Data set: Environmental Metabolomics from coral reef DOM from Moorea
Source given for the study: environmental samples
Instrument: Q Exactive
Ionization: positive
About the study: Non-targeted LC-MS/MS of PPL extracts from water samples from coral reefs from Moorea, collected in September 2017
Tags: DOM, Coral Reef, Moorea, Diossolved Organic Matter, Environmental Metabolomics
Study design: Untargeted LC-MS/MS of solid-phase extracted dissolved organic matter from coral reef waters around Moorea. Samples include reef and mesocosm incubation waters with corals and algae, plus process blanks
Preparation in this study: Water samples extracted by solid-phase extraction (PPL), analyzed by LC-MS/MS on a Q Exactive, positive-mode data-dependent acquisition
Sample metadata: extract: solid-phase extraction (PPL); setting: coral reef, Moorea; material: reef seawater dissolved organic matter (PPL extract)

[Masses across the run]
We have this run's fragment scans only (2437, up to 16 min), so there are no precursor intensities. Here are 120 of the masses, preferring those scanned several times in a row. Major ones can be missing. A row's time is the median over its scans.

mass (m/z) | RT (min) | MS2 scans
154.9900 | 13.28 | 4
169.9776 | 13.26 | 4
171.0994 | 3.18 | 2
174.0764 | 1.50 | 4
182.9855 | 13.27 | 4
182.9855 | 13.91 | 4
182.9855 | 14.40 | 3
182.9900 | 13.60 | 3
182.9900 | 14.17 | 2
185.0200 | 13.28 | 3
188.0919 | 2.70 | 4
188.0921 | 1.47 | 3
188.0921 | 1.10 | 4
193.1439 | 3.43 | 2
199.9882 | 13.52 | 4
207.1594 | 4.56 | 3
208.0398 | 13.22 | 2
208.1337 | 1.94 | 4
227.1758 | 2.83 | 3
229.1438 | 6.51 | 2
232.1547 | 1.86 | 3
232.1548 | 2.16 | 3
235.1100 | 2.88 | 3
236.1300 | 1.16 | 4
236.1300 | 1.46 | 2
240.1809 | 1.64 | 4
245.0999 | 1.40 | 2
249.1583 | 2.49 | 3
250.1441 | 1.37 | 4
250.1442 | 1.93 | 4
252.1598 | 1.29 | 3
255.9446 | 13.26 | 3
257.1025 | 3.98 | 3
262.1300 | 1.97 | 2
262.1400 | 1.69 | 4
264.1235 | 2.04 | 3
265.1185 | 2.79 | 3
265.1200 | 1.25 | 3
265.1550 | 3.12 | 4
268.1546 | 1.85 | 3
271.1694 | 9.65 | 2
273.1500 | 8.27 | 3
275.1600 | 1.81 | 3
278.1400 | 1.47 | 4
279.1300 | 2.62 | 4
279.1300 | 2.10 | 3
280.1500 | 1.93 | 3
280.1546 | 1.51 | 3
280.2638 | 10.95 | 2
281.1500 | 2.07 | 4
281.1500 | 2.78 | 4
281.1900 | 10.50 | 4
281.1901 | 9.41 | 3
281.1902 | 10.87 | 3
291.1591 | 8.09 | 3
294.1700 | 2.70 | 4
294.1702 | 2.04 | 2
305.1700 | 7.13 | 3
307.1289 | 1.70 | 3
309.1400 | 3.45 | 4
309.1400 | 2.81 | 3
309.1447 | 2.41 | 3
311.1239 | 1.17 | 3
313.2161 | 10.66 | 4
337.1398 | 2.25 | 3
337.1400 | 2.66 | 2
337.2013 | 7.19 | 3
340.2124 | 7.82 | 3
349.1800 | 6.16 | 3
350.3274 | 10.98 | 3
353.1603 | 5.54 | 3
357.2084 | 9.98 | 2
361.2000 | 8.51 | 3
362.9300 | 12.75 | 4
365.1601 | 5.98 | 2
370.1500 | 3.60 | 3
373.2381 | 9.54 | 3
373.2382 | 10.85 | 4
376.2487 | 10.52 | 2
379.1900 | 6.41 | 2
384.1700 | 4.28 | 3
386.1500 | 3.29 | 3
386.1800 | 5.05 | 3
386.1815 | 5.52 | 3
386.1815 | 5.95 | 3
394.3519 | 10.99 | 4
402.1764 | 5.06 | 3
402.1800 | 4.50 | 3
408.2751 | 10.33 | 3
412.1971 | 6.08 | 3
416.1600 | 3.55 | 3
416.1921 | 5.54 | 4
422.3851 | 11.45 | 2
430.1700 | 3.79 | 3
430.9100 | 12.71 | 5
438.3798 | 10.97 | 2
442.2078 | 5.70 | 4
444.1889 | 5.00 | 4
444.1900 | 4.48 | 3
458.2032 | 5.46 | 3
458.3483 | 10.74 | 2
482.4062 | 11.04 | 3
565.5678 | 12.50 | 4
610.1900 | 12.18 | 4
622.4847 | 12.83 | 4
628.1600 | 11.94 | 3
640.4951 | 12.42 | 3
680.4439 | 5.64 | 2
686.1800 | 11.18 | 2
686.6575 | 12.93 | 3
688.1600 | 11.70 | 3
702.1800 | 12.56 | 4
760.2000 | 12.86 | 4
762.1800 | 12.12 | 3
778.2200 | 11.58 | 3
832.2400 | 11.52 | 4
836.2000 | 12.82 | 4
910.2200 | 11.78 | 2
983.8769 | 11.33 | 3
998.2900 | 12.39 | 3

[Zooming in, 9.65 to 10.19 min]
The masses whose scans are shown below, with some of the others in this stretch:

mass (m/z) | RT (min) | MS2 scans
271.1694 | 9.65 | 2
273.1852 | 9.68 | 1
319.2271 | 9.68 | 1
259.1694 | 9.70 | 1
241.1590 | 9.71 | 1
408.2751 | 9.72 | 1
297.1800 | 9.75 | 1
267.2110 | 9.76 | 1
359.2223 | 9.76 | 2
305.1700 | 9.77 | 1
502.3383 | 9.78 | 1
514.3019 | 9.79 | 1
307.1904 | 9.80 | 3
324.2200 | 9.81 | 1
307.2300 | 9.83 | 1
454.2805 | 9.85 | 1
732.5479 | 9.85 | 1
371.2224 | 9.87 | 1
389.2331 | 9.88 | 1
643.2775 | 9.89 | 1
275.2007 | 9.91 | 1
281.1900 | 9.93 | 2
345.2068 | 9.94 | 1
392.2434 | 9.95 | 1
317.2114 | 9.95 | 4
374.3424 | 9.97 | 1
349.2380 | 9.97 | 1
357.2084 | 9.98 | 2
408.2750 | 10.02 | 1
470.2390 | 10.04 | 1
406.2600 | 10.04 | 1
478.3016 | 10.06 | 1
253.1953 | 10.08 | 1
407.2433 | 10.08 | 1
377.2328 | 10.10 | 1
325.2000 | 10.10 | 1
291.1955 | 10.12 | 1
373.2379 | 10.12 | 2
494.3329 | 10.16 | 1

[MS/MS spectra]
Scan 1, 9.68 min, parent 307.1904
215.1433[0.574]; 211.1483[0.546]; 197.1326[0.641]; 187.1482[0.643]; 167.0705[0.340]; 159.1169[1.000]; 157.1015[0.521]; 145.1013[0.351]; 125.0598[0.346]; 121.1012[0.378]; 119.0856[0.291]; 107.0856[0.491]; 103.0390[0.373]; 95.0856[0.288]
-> The ion is C18H27O4+. (p = 0.91).
Peak formulas, by exact mass: m/z 215.1433 C15H19O+ (C3H8O3 lost); m/z 211.1483 C16H19+; m/z 197.1326 C15H17+; m/z 187.1482 C14H19+ (C4H8O4 lost); m/z 167.0705 C9H11O3+ (C9H16O lost); m/z 159.1169 C12H15+ (C6H12O4 lost); m/z 157.1015 C12H13+ (C6H14O4 lost); m/z 125.0598 C7H9O2+ (C11H18O2 lost); m/z 121.1012 C9H13+ (C9H14O4 lost); m/z 119.0856 C9H11+ (C9H16O4 lost); m/z 107.0856 C8H11+; m/z 103.0390 C4H7O3+; m/z 95.0856 C7H11+

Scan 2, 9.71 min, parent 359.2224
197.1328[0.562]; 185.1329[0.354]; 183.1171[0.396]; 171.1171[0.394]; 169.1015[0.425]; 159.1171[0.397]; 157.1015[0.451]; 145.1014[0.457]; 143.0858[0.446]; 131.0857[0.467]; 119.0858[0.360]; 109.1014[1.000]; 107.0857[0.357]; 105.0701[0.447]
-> The ion is C22H31O4+. (p = 1.00).
Peak formulas, by exact mass: m/z 197.1328 C15H17+ (C7H14O4 lost); m/z 185.1329 C14H17+ (C8H14O4 lost); m/z 183.1171 C14H15+ (C8H16O4 lost); m/z 171.1171 C13H15+ (C9H16O4 lost); m/z 169.1015 C13H13+ (C9H18O4 lost); m/z 159.1171 C12H15+; m/z 157.1015 C12H13+; m/z 143.0858 C11H11+; m/z 131.0857 C10H11+; m/z 119.0858 C9H11+; m/z 109.1014 C8H13+; m/z 107.0857 C8H11+; m/z 105.0701 C8H9+

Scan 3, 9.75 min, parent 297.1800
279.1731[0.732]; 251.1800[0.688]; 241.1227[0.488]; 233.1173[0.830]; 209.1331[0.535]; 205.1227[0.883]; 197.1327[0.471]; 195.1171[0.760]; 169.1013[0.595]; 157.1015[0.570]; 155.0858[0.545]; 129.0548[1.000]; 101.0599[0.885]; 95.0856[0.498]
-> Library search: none. No formula scored well. Fragments with one fitting formula: 129.0548 C6H9O3+, 101.0599 C5H9O2+, 95.0856 C7H11+.

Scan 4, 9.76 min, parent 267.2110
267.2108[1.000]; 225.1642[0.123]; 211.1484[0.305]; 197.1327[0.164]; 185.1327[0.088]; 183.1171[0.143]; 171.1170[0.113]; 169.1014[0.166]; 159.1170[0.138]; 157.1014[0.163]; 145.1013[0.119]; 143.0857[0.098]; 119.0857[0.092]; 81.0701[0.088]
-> The ion is C20H27+. (p = 1.00).
Peak formulas, by exact mass: m/z 267.2108 C20H27+ precursor; m/z 225.1642 C17H21+ (C3H6 lost); m/z 211.1484 C16H19+ (C4H8 lost); m/z 197.1327 C15H17+ (C5H10 lost); m/z 185.1327 C14H17+ (C6H10 lost); m/z 183.1171 C14H15+ (C6H12 lost); m/z 171.1170 C13H15+ (C7H12 lost); m/z 169.1014 C13H13+ (C7H14 lost); m/z 159.1170 C12H15+ (C8H12 lost); m/z 157.1014 C12H13+ (C8H14 lost); m/z 143.0857 C11H11+ (C9H16 lost); m/z 119.0857 C9H11+ (C11H16 lost); m/z 81.0701 C6H9+ (C14H18 lost)

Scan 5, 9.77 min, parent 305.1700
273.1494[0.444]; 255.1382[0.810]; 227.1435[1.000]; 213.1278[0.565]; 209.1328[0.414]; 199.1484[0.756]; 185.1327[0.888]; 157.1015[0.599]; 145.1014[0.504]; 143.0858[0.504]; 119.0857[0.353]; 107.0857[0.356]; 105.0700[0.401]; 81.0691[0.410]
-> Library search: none. No formula scored well. Fragments with one fitting formula: 157.1015 C12H13+, 143.0858 C11H11+, 119.0857 C9H11+, 107.0857 C8H11+, 105.0700 C8H9+.

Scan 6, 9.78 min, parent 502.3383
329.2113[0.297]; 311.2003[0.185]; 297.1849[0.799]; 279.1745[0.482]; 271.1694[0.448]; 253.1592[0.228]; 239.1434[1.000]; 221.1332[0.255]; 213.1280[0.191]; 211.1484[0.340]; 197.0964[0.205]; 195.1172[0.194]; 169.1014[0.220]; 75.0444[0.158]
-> C26H48NO8+; most likely C26H44O8 as [M+NH4]+. No structure assigned. A better scan would help confirm this. (p = 0.90).
Peak formulas, by exact mass: m/z 271.1694 C18H23O2+; m/z 253.1592 C18H21O+; m/z 239.1434 C17H19O+; m/z 221.1332 C17H17+; m/z 213.1280 C15H17O+; m/z 211.1484 C16H19+; m/z 197.0964 C14H13O+; m/z 195.1172 C15H15+; m/z 169.1014 C13H13+; m/z 75.0444 C3H7O2+

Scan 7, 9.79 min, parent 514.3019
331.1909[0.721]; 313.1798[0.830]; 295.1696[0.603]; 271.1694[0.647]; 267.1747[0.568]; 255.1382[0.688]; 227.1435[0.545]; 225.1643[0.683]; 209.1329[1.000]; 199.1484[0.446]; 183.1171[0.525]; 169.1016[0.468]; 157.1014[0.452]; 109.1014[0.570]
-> C26H44NO9+; most likely C26H40O9 as [M+NH4]+. No structure assigned. (p = 0.98).
Peak formulas, by exact mass: m/z 271.1694 C18H23O2+; m/z 267.1747 C19H23O+; m/z 255.1382 C17H19O2+; m/z 227.1435 C16H19O+; m/z 225.1643 C17H21+; m/z 209.1329 C16H17+; m/z 199.1484 C15H19+; m/z 183.1171 C14H15+; m/z 169.1016 C13H13+; m/z 157.1014 C12H13+; m/z 109.1014 C8H13+

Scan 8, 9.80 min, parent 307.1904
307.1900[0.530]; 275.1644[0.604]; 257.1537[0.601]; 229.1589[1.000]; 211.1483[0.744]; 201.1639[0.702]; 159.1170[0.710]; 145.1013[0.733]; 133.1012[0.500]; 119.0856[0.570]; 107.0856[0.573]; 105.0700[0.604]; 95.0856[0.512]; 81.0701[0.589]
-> C18H27O4+; most likely C18H26O4 as [M+H]+. No structure assigned. (p = 0.71).
Peak formulas, by exact mass: m/z 307.1900 C18H27O4+ precursor; m/z 275.1644 C17H23O3+ (CH4O lost); m/z 257.1537 C17H21O2+; m/z 229.1589 C16H21O+ (C2H6O3 lost); m/z 211.1483 C16H19+; m/z 201.1639 C15H21+ (C3H6O4 lost); m/z 159.1170 C12H15+ (C6H12O4 lost); m/z 133.1012 C10H13+ (C8H14O4 lost); m/z 119.0856 C9H11+ (C9H16O4 lost); m/z 107.0856 C8H11+; m/z 105.0700 C8H9+; m/z 95.0856 C7H11+; m/z 81.0701 C6H9+

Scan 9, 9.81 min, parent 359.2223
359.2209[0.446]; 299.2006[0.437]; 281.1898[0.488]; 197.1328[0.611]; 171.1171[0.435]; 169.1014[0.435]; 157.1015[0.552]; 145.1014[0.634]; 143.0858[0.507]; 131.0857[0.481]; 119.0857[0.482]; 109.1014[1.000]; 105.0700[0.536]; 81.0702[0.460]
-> The ion is C22H31O4+. (p = 1.00).
Peak formulas, by exact mass: m/z 359.2209 C22H31O4+ precursor; m/z 299.2006 C20H27O2+ (C2H4O2 lost); m/z 281.1898 C20H25O+ (C2H6O3 lost); m/z 197.1328 C15H17+ (C7H14O4 lost); m/z 171.1171 C13H15+ (C9H16O4 lost); m/z 169.1014 C13H13+ (C9H18O4 lost); m/z 157.1015 C12H13+; m/z 143.0858 C11H11+; m/z 131.0857 C10H11+; m/z 119.0857 C9H11+; m/z 109.1014 C8H13+; m/z 105.0700 C8H9+; m/z 81.0702 C6H9+

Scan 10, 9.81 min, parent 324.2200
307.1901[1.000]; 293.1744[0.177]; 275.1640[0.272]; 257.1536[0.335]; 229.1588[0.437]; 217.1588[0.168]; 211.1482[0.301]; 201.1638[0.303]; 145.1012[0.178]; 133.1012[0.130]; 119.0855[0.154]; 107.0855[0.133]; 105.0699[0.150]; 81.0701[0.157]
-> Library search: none. No formula scored well. Fragments with one fitting formula: 133.1012 C10H13+, 119.0855 C9H11+, 107.0855 C8H11+, 105.0699 C8H9+, 81.0701 C6H9+.

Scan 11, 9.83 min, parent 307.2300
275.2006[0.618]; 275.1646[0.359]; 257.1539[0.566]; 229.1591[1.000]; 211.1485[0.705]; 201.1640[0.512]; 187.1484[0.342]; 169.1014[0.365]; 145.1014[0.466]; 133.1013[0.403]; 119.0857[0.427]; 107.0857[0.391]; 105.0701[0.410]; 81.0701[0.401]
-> Best ion formula, uncertain: C19H31O3+. (p = 0.70).
Peak formulas, by exact mass: m/z 275.2006 C18H27O2+ (CH4O lost); m/z 229.1591 C16H21O+; m/z 211.1485 C16H19+; m/z 201.1640 C15H21+ (C4H10O3 lost); m/z 187.1484 C14H19+ (C5H12O3 lost); m/z 133.1013 C10H13+ (C9H18O3 lost); m/z 119.0857 C9H11+ (C10H20O3 lost); m/z 107.0857 C8H11+; m/z 105.0701 C8H9+; m/z 81.0701 C6H9+

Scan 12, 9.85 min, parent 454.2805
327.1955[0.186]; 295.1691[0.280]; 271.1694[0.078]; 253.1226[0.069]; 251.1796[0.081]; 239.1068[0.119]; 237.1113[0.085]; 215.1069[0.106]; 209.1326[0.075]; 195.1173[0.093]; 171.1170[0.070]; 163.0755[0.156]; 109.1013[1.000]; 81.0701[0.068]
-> C24H40NO7+; most likely C24H36O7 as [M+NH4]+. No structure assigned. (p = 0.99).
Peak formulas, by exact mass: m/z 327.1955 C21H27O3+; m/z 239.1068 C16H15O2+; m/z 215.1069 C14H15O2+; m/z 209.1326 C16H17+; m/z 195.1173 C15H15+; m/z 171.1170 C13H15+; m/z 163.0755 C10H11O2+; m/z 109.1013 C8H13+; m/z 81.0701 C6H9+

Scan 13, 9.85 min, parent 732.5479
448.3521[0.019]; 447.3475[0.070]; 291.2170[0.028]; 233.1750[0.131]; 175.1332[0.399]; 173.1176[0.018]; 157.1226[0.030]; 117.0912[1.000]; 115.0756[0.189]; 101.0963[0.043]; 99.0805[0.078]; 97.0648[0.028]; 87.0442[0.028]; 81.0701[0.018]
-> [M+NH4]+ of C36H74O13, probably PPG (12), CC(O)COC(C)COC(C)COC(C)COC(C)COC(C)COC(C)COC(C)COC(C)COC(C)COC(C)COC(C)CO. (p = 0.89).
Chance of each structure for C36H74O13 [M+NH4]+: PPG (12), CC(O)COC(C)COC(C)COC(C)COC(C)COC(C)COC(C)COC(C)COC(C)COC(C)COC(C)COC(C)CO, p=89%; other, p=11%
Peak formulas, by exact mass: m/z 233.1750 C12H25O4+; m/z 175.1332 C9H19O3+; m/z 117.0912 C6H13O2+; m/z 115.0756 C6H11O2+; m/z 101.0963 C6H13O+; m/z 99.0805 C6H11O+

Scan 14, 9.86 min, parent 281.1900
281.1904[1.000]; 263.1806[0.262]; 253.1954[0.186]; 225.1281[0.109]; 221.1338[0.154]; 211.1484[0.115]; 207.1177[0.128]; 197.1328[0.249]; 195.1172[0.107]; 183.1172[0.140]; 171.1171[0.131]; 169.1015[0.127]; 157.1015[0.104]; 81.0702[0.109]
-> The ion is C20H25O+. (p = 1.00).
Peak formulas, by exact mass: m/z 281.1904 C20H25O+ precursor; m/z 263.1806 C20H23+ (H2O lost); m/z 253.1954 C19H25+ (CO lost); m/z 225.1281 C16H17O+ (C4H8 lost); m/z 221.1338 C17H17+ (C3H8O lost); m/z 211.1484 C16H19+ (C4H6O lost); m/z 207.1177 C16H15+ (C4H10O lost); m/z 197.1328 C15H17+ (C5H8O lost); m/z 195.1172 C15H15+ (C5H10O lost); m/z 183.1172 C14H15+ (C6H10O lost); m/z 171.1171 C13H15+ (C7H10O lost); m/z 169.1015 C13H13+ (C7H12O lost); m/z 157.1015 C12H13+ (C8H12O lost); m/z 81.0702 C6H9+

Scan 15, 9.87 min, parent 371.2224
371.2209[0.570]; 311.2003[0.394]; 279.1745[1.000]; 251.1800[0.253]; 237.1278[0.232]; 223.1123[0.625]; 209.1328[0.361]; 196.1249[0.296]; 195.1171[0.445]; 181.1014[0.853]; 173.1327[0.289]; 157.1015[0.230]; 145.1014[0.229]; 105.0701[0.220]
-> The ion is C23H31O4+. (p = 0.97).
Peak formulas, by exact mass: m/z 371.2209 C23H31O4+ precursor; m/z 311.2003 C21H27O2+ (C2H4O2 lost); m/z 279.1745 C20H23O+ (C3H8O3 lost); m/z 251.1800 C19H23+ (C4H8O4 lost); m/z 237.1278 C17H17O+ (C6H14O3 lost); m/z 223.1123 C16H15O+ (C7H16O3 lost); m/z 209.1328 C16H17+ (C7H14O4 lost); m/z 196.1249 C15H16+•; m/z 195.1171 C15H15+ (C8H16O4 lost); m/z 181.1014 C14H13+ (C9H18O4 lost); m/z 173.1327 C13H17+ (C10H14O4 lost); m/z 157.1015 C12H13+; m/z 105.0701 C8H9+

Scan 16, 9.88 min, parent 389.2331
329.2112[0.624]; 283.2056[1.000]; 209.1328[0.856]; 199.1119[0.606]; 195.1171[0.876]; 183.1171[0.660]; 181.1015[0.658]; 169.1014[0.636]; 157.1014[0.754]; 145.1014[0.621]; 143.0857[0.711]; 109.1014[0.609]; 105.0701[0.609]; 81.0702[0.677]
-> The ion is C23H33O5+. (p = 1.00).
Peak formulas, by exact mass: m/z 329.2112 C21H29O3+ (C2H4O2 lost); m/z 283.2056 C20H27O+ (C3H6O4 lost); m/z 209.1328 C16H17+ (C7H16O5 lost); m/z 199.1119 C14H15O+ (C9H18O4 lost); m/z 195.1171 C15H15+ (C8H18O5 lost); m/z 183.1171 C14H15+; m/z 181.1015 C14H13+; m/z 169.1014 C13H13+; m/z 157.1014 C12H13+; m/z 143.0857 C11H11+; m/z 109.1014 C8H13+; m/z 105.0701 C8H9+; m/z 81.0702 C6H9+

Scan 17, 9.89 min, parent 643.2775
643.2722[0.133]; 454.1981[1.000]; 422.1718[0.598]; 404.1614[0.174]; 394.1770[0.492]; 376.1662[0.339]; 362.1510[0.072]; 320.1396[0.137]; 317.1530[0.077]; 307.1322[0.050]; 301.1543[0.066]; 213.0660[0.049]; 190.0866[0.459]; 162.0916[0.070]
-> C35H39N4O8+; most likely C35H38N4O8 as [M+H]+. No structure assigned. (p = 0.84).
Peak formulas, by exact mass: m/z 643.2722 C35H39N4O8+ precursor; m/z 454.1981 C24H28N3O6+ (C11H11NO2 lost); m/z 422.1718 C23H24N3O5+; m/z 404.1614 C23H22N3O4+; m/z 394.1770 C22H24N3O4+; m/z 376.1662 C22H22N3O3+; m/z 362.1510 C21H20N3O3+; m/z 320.1396 C19H18N3O2+; m/z 301.1543 C17H21N2O3+; m/z 213.0660 C12H9N2O2+; m/z 190.0866 C11H12NO2+; m/z 162.0916 C10H12NO+

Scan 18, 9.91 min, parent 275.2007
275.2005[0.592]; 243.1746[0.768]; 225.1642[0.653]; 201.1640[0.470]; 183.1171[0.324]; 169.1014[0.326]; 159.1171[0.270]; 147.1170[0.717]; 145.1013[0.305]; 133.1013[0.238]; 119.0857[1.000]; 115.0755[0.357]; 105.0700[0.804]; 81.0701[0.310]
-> The ion is C18H27O2+. (p = 1.00).
Peak formulas, by exact mass: m/z 275.2005 C18H27O2+ precursor; m/z 243.1746 C17H23O+ (CH4O lost); m/z 225.1642 C17H21+; m/z 201.1640 C15H21+ (C3H6O2 lost); m/z 159.1171 C12H15+ (C6H12O2 lost); m/z 147.1170 C11H15+ (C7H12O2 lost); m/z 133.1013 C10H13+ (C8H14O2 lost); m/z 119.0857 C9H11+ (C9H16O2 lost); m/z 115.0755 C6H11O2+ (C12H16 lost); m/z 105.0700 C8H9+ (C10H18O2 lost); m/z 81.0701 C6H9+ (C12H18O2 lost)

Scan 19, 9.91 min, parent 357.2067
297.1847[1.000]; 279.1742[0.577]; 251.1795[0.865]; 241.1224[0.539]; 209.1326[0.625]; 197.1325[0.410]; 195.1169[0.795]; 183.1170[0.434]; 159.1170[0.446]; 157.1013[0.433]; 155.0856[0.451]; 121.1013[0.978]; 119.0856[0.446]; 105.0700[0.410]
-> The ion is C22H29O4+. (p = 1.00).
Peak formulas, by exact mass: m/z 297.1847 C20H25O2+ (C2H4O2 lost); m/z 279.1742 C20H23O+ (C2H6O3 lost); m/z 251.1795 C19H23+ (C3H6O4 lost); m/z 241.1224 C16H17O2+ (C6H12O2 lost); m/z 209.1326 C16H17+ (C6H12O4 lost); m/z 197.1325 C15H17+ (C7H12O4 lost); m/z 195.1169 C15H15+ (C7H14O4 lost); m/z 183.1170 C14H15+ (C8H14O4 lost); m/z 159.1170 C12H15+ (C10H14O4 lost); m/z 157.1013 C12H13+; m/z 155.0856 C12H11+; m/z 121.1013 C9H13+; m/z 119.0856 C9H11+; m/z 105.0700 C8H9+

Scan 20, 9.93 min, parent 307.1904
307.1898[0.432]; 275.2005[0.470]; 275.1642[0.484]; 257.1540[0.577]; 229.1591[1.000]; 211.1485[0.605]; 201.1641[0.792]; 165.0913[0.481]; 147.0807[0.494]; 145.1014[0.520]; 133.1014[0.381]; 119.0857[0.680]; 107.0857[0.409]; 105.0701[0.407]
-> The ion is C18H27O4+. (p = 0.98).
Peak formulas, by exact mass: m/z 307.1898 C18H27O4+ precursor; m/z 275.1642 C17H23O3+ (CH4O lost); m/z 257.1540 C17H21O2+; m/z 229.1591 C16H21O+ (C2H6O3 lost); m/z 211.1485 C16H19+; m/z 201.1641 C15H21+ (C3H6O4 lost); m/z 165.0913 C10H13O2+ (C8H14O2 lost); m/z 147.0807 C10H11O+ (C8H16O3 lost); m/z 133.1014 C10H13+ (C8H14O4 lost); m/z 119.0857 C9H11+ (C9H16O4 lost); m/z 107.0857 C8H11+; m/z 105.0701 C8H9+

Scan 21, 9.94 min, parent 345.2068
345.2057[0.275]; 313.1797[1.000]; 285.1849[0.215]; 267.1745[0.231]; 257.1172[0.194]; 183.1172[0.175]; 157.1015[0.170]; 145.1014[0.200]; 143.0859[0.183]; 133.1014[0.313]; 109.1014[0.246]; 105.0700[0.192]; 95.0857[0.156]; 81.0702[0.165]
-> The ion is C21H29O4+. (p = 1.00).
Peak formulas, by exact mass: m/z 345.2057 C21H29O4+ precursor; m/z 313.1797 C20H25O3+ (CH4O lost); m/z 285.1849 C19H25O2+ (C2H4O2 lost); m/z 267.1745 C19H23O+ (C2H6O3 lost); m/z 257.1172 C16H17O3+ (C5H12O lost); m/z 183.1172 C14H15+ (C7H14O4 lost); m/z 157.1015 C12H13+ (C9H16O4 lost); m/z 143.0859 C11H11+; m/z 133.1014 C10H13+; m/z 109.1014 C8H13+; m/z 105.0700 C8H9+; m/z 95.0857 C7H11+; m/z 81.0702 C6H9+

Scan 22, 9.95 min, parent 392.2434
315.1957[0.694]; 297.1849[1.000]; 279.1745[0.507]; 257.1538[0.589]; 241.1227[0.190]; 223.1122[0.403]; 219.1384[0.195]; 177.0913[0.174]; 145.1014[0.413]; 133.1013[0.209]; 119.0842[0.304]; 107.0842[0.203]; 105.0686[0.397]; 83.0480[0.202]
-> C22H34NO5+; most likely C22H30O5 as [M+NH4]+. No structure assigned. (p = 0.99).
Peak formulas, by exact mass: m/z 315.1957 C20H27O3+ (C2H7NO2 lost); m/z 297.1849 C20H25O2+; m/z 279.1745 C20H23O+; m/z 257.1538 C17H21O2+ (C5H13NO3 lost); m/z 219.1384 C14H19O2+ (C8H15NO3 lost); m/z 177.0913 C11H13O2+; m/z 133.1013 C10H13+

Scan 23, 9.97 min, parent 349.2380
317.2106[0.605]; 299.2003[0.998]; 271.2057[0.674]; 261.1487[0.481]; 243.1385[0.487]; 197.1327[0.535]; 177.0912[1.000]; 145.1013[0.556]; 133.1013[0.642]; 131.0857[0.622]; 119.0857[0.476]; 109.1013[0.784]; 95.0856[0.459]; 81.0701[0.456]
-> C21H33O4+; most likely C21H32O4 as [M+H]+. No structure assigned. (p = 0.83).
Peak formulas, by exact mass: m/z 317.2106 C20H29O3+ (CH4O lost); m/z 299.2003 C20H27O2+; m/z 271.2057 C19H27O+ (C2H6O3 lost); m/z 261.1487 C16H21O3+ (C5H12O lost); m/z 177.0912 C11H13O2+ (C10H20O2 lost); m/z 133.1013 C10H13+; m/z 131.0857 C10H11+; m/z 119.0857 C9H11+; m/z 109.1013 C8H13+; m/z 95.0856 C7H11+; m/z 81.0701 C6H9+

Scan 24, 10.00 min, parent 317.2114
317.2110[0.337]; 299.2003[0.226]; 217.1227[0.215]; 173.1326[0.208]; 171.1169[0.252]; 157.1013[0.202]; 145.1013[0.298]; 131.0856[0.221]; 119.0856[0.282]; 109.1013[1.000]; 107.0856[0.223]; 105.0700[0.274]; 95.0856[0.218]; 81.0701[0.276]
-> The ion is C20H29O3+. (p = 1.00).
Peak formulas, by exact mass: m/z 317.2110 C20H29O3+ precursor; m/z 299.2003 C20H27O2+ (H2O lost); m/z 217.1227 C14H17O2+ (C6H12O lost); m/z 173.1326 C13H17+ (C7H12O3 lost); m/z 171.1169 C13H15+ (C7H14O3 lost); m/z 157.1013 C12H13+ (C8H16O3 lost); m/z 131.0856 C10H11+ (C10H18O3 lost); m/z 119.0856 C9H11+ (C11H18O3 lost); m/z 109.1013 C8H13+; m/z 107.0856 C8H11+; m/z 105.0700 C8H9+; m/z 95.0856 C7H11+; m/z 81.0701 C6H9+

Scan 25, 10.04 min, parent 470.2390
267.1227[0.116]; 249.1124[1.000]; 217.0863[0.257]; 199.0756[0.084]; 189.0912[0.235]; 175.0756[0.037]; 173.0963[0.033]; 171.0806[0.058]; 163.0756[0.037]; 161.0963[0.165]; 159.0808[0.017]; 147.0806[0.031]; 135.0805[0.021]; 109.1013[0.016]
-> C23H36NO9+; most likely C23H32O9 as [M+NH4]+. No structure assigned. (p = 0.82).
Peak formulas, by exact mass: m/z 267.1227 C14H19O5+; m/z 249.1124 C14H17O4+; m/z 217.0863 C13H13O3+; m/z 199.0756 C13H11O2+; m/z 189.0912 C12H13O2+; m/z 171.0806 C12H11O+; m/z 161.0963 C11H13O+

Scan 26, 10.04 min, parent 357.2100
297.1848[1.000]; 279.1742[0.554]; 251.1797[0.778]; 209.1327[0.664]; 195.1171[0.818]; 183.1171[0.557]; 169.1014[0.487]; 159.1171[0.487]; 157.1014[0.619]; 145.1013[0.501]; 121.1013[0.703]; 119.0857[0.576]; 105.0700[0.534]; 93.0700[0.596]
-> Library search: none. No formula scored well. Fragments with one fitting formula: 169.1014 C13H13+, 159.1171 C12H15+, 157.1014 C12H13+, 121.1013 C9H13+, 119.0857 C9H11+, 105.0700 C8H9+, 93.0700 C7H9+.

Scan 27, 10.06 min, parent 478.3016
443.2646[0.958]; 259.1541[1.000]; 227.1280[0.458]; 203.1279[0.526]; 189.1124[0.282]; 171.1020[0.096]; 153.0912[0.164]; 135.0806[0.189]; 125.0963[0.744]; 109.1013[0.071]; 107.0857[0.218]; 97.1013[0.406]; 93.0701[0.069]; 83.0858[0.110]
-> Best ion formula, uncertain: C23H44NO9+.
Peak formulas, by exact mass: m/z 443.2646 C23H39O8+ (H2O + NH3 lost); m/z 259.1541 C13H23O5+; m/z 227.1280 C12H19O4+; m/z 203.1279 C10H19O4+; m/z 189.1124 C9H17O4+; m/z 171.1020 C9H15O3+; m/z 153.0912 C9H13O2+; m/z 135.0806 C9H11O+; m/z 125.0963 C8H13O+; m/z 109.1013 C8H13+; m/z 107.0857 C8H11+; m/z 97.1013 C7H13+; m/z 93.0701 C7H9+; m/z 83.0858 C6H11+

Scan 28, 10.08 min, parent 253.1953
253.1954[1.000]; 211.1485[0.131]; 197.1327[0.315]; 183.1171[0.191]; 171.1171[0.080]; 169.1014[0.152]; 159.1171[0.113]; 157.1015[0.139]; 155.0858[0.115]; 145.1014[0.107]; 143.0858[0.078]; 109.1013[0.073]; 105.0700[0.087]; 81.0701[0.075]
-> The ion is C19H25+. (p = 1.00).
Peak formulas, by exact mass: m/z 253.1954 C19H25+ precursor; m/z 211.1485 C16H19+ (C3H6 lost); m/z 197.1327 C15H17+ (C4H8 lost); m/z 183.1171 C14H15+ (C5H10 lost); m/z 171.1171 C13H15+ (C6H10 lost); m/z 169.1014 C13H13+ (C6H12 lost); m/z 159.1171 C12H15+ (C7H10 lost); m/z 157.1015 C12H13+ (C7H12 lost); m/z 155.0858 C12H11+ (C7H14 lost); m/z 143.0858 C11H11+ (C8H14 lost); m/z 109.1013 C8H13+ (C11H12 lost); m/z 105.0700 C8H9+ (C11H16 lost); m/z 81.0701 C6H9+ (C13H16 lost)

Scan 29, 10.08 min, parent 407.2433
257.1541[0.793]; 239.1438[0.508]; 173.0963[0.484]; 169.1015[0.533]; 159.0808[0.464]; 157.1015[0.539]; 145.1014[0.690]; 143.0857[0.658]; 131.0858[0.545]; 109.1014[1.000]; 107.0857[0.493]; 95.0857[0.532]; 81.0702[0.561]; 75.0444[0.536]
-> Best ion formula, uncertain: C23H35O6+. (p = 0.84).
Peak formulas, by exact mass: m/z 257.1541 C17H21O2+ (C6H14O4 lost); m/z 173.0963 C12H13O+; m/z 169.1015 C13H13+; m/z 159.0808 C11H11O+; m/z 157.1015 C12H13+; m/z 143.0857 C11H11+; m/z 131.0858 C10H11+; m/z 109.1014 C8H13+; m/z 107.0857 C8H11+; m/z 95.0857 C7H11+; m/z 81.0702 C6H9+; m/z 75.0444 C3H7O2+

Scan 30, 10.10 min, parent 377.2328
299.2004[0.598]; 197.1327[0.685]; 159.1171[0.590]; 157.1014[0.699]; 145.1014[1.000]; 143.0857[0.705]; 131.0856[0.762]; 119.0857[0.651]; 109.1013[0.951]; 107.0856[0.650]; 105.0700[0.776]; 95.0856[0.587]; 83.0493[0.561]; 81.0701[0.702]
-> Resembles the [M+H-H2O]+ spectrum of flexicanlin A (C=C1C(=O)C23C(O)CC4C(C)(C)CCCC4(COC(C)=O)C2C(O)CC1C3O, m/z 375.2166); the precursor differs by +H2. That gives C22H33O5+. The scaffold is a hypothesis.
Peak formulas, by exact mass: m/z 299.2004 C20H27O2+ (C2H6O3 lost); m/z 197.1327 C15H17+ (C7H16O5 lost); m/z 159.1171 C12H15+; m/z 157.1014 C12H13+; m/z 143.0857 C11H11+; m/z 131.0856 C10H11+; m/z 119.0857 C9H11+; m/z 109.1013 C8H13+; m/z 107.0856 C8H11+; m/z 105.0700 C8H9+; m/z 95.0856 C7H11+; m/z 81.0701 C6H9+

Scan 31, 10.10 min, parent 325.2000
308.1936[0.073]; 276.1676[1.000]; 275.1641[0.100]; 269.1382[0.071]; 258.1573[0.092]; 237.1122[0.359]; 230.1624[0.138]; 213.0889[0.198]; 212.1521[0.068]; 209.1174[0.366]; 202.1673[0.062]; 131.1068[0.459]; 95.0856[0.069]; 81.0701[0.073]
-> Best ion formula, uncertain: C18H29O5+. A better scan would help confirm this.

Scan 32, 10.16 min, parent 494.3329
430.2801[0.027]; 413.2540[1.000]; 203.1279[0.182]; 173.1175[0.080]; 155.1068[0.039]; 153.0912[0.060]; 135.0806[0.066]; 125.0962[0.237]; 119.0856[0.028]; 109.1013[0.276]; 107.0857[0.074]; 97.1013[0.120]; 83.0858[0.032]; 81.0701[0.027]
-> C24H48NO9+; most likely C24H44O9 as [M+NH4]+. No structure assigned. (p = 0.87).
Peak formulas, by exact mass: m/z 413.2540 C22H37O7+; m/z 203.1279 C10H19O4+; m/z 173.1175 C9H17O3+; m/z 153.0912 C9H13O2+; m/z 135.0806 C9H11O+; m/z 125.0962 C8H13O+; m/z 109.1013 C8H13+; m/z 107.0857 C8H11+; m/z 97.1013 C7H13+

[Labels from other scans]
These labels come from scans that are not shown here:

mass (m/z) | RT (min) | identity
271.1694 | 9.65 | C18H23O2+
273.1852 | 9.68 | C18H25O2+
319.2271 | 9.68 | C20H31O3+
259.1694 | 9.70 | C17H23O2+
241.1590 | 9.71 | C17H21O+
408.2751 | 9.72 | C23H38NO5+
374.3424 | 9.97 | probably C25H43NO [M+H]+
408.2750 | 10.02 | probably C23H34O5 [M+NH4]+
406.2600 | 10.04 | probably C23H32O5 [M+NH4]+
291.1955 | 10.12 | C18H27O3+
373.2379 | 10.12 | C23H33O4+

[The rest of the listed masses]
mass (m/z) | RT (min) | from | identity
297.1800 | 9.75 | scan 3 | unknown
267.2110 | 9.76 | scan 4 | C20H27+
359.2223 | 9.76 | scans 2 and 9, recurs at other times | C22H31O4+ (perhaps background, or a peak's tail)
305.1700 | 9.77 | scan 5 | unknown
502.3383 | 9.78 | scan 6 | probably C26H44O8 [M+NH4]+
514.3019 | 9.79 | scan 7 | probably C26H40O9 [M+NH4]+
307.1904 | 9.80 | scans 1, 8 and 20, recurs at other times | probably C18H26O4 [M+H]+ (perhaps background, or a peak's tail)
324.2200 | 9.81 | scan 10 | unknown
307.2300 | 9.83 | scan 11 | tentatively C19H31O3+
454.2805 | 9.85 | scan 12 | probably C24H36O7 [M+NH4]+
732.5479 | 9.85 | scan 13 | likely PPG (12), C36H74O13 [M+NH4]+, usually a lab contaminant
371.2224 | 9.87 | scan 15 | C23H31O4+
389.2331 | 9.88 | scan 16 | C23H33O5+
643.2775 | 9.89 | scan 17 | probably C35H38N4O8 [M+H]+
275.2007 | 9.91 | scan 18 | C18H27O2+
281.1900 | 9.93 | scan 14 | C20H25O+
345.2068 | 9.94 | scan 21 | C21H29O4+
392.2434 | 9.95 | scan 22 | probably C22H30O5 [M+NH4]+
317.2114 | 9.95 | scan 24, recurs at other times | C20H29O3+ (perhaps background, or a peak's tail)
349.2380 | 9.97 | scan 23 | probably C21H32O4 [M+H]+
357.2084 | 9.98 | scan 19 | C22H29O4+
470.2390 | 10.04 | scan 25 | probably C23H32O9 [M+NH4]+
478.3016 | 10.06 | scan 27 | tentatively C23H44NO9+
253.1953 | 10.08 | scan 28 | C19H25+
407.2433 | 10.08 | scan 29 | tentatively C23H35O6+
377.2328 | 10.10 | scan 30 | C22H33O5+
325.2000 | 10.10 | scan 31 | tentatively C18H29O5+
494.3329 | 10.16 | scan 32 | probably C24H44O9 [M+NH4]+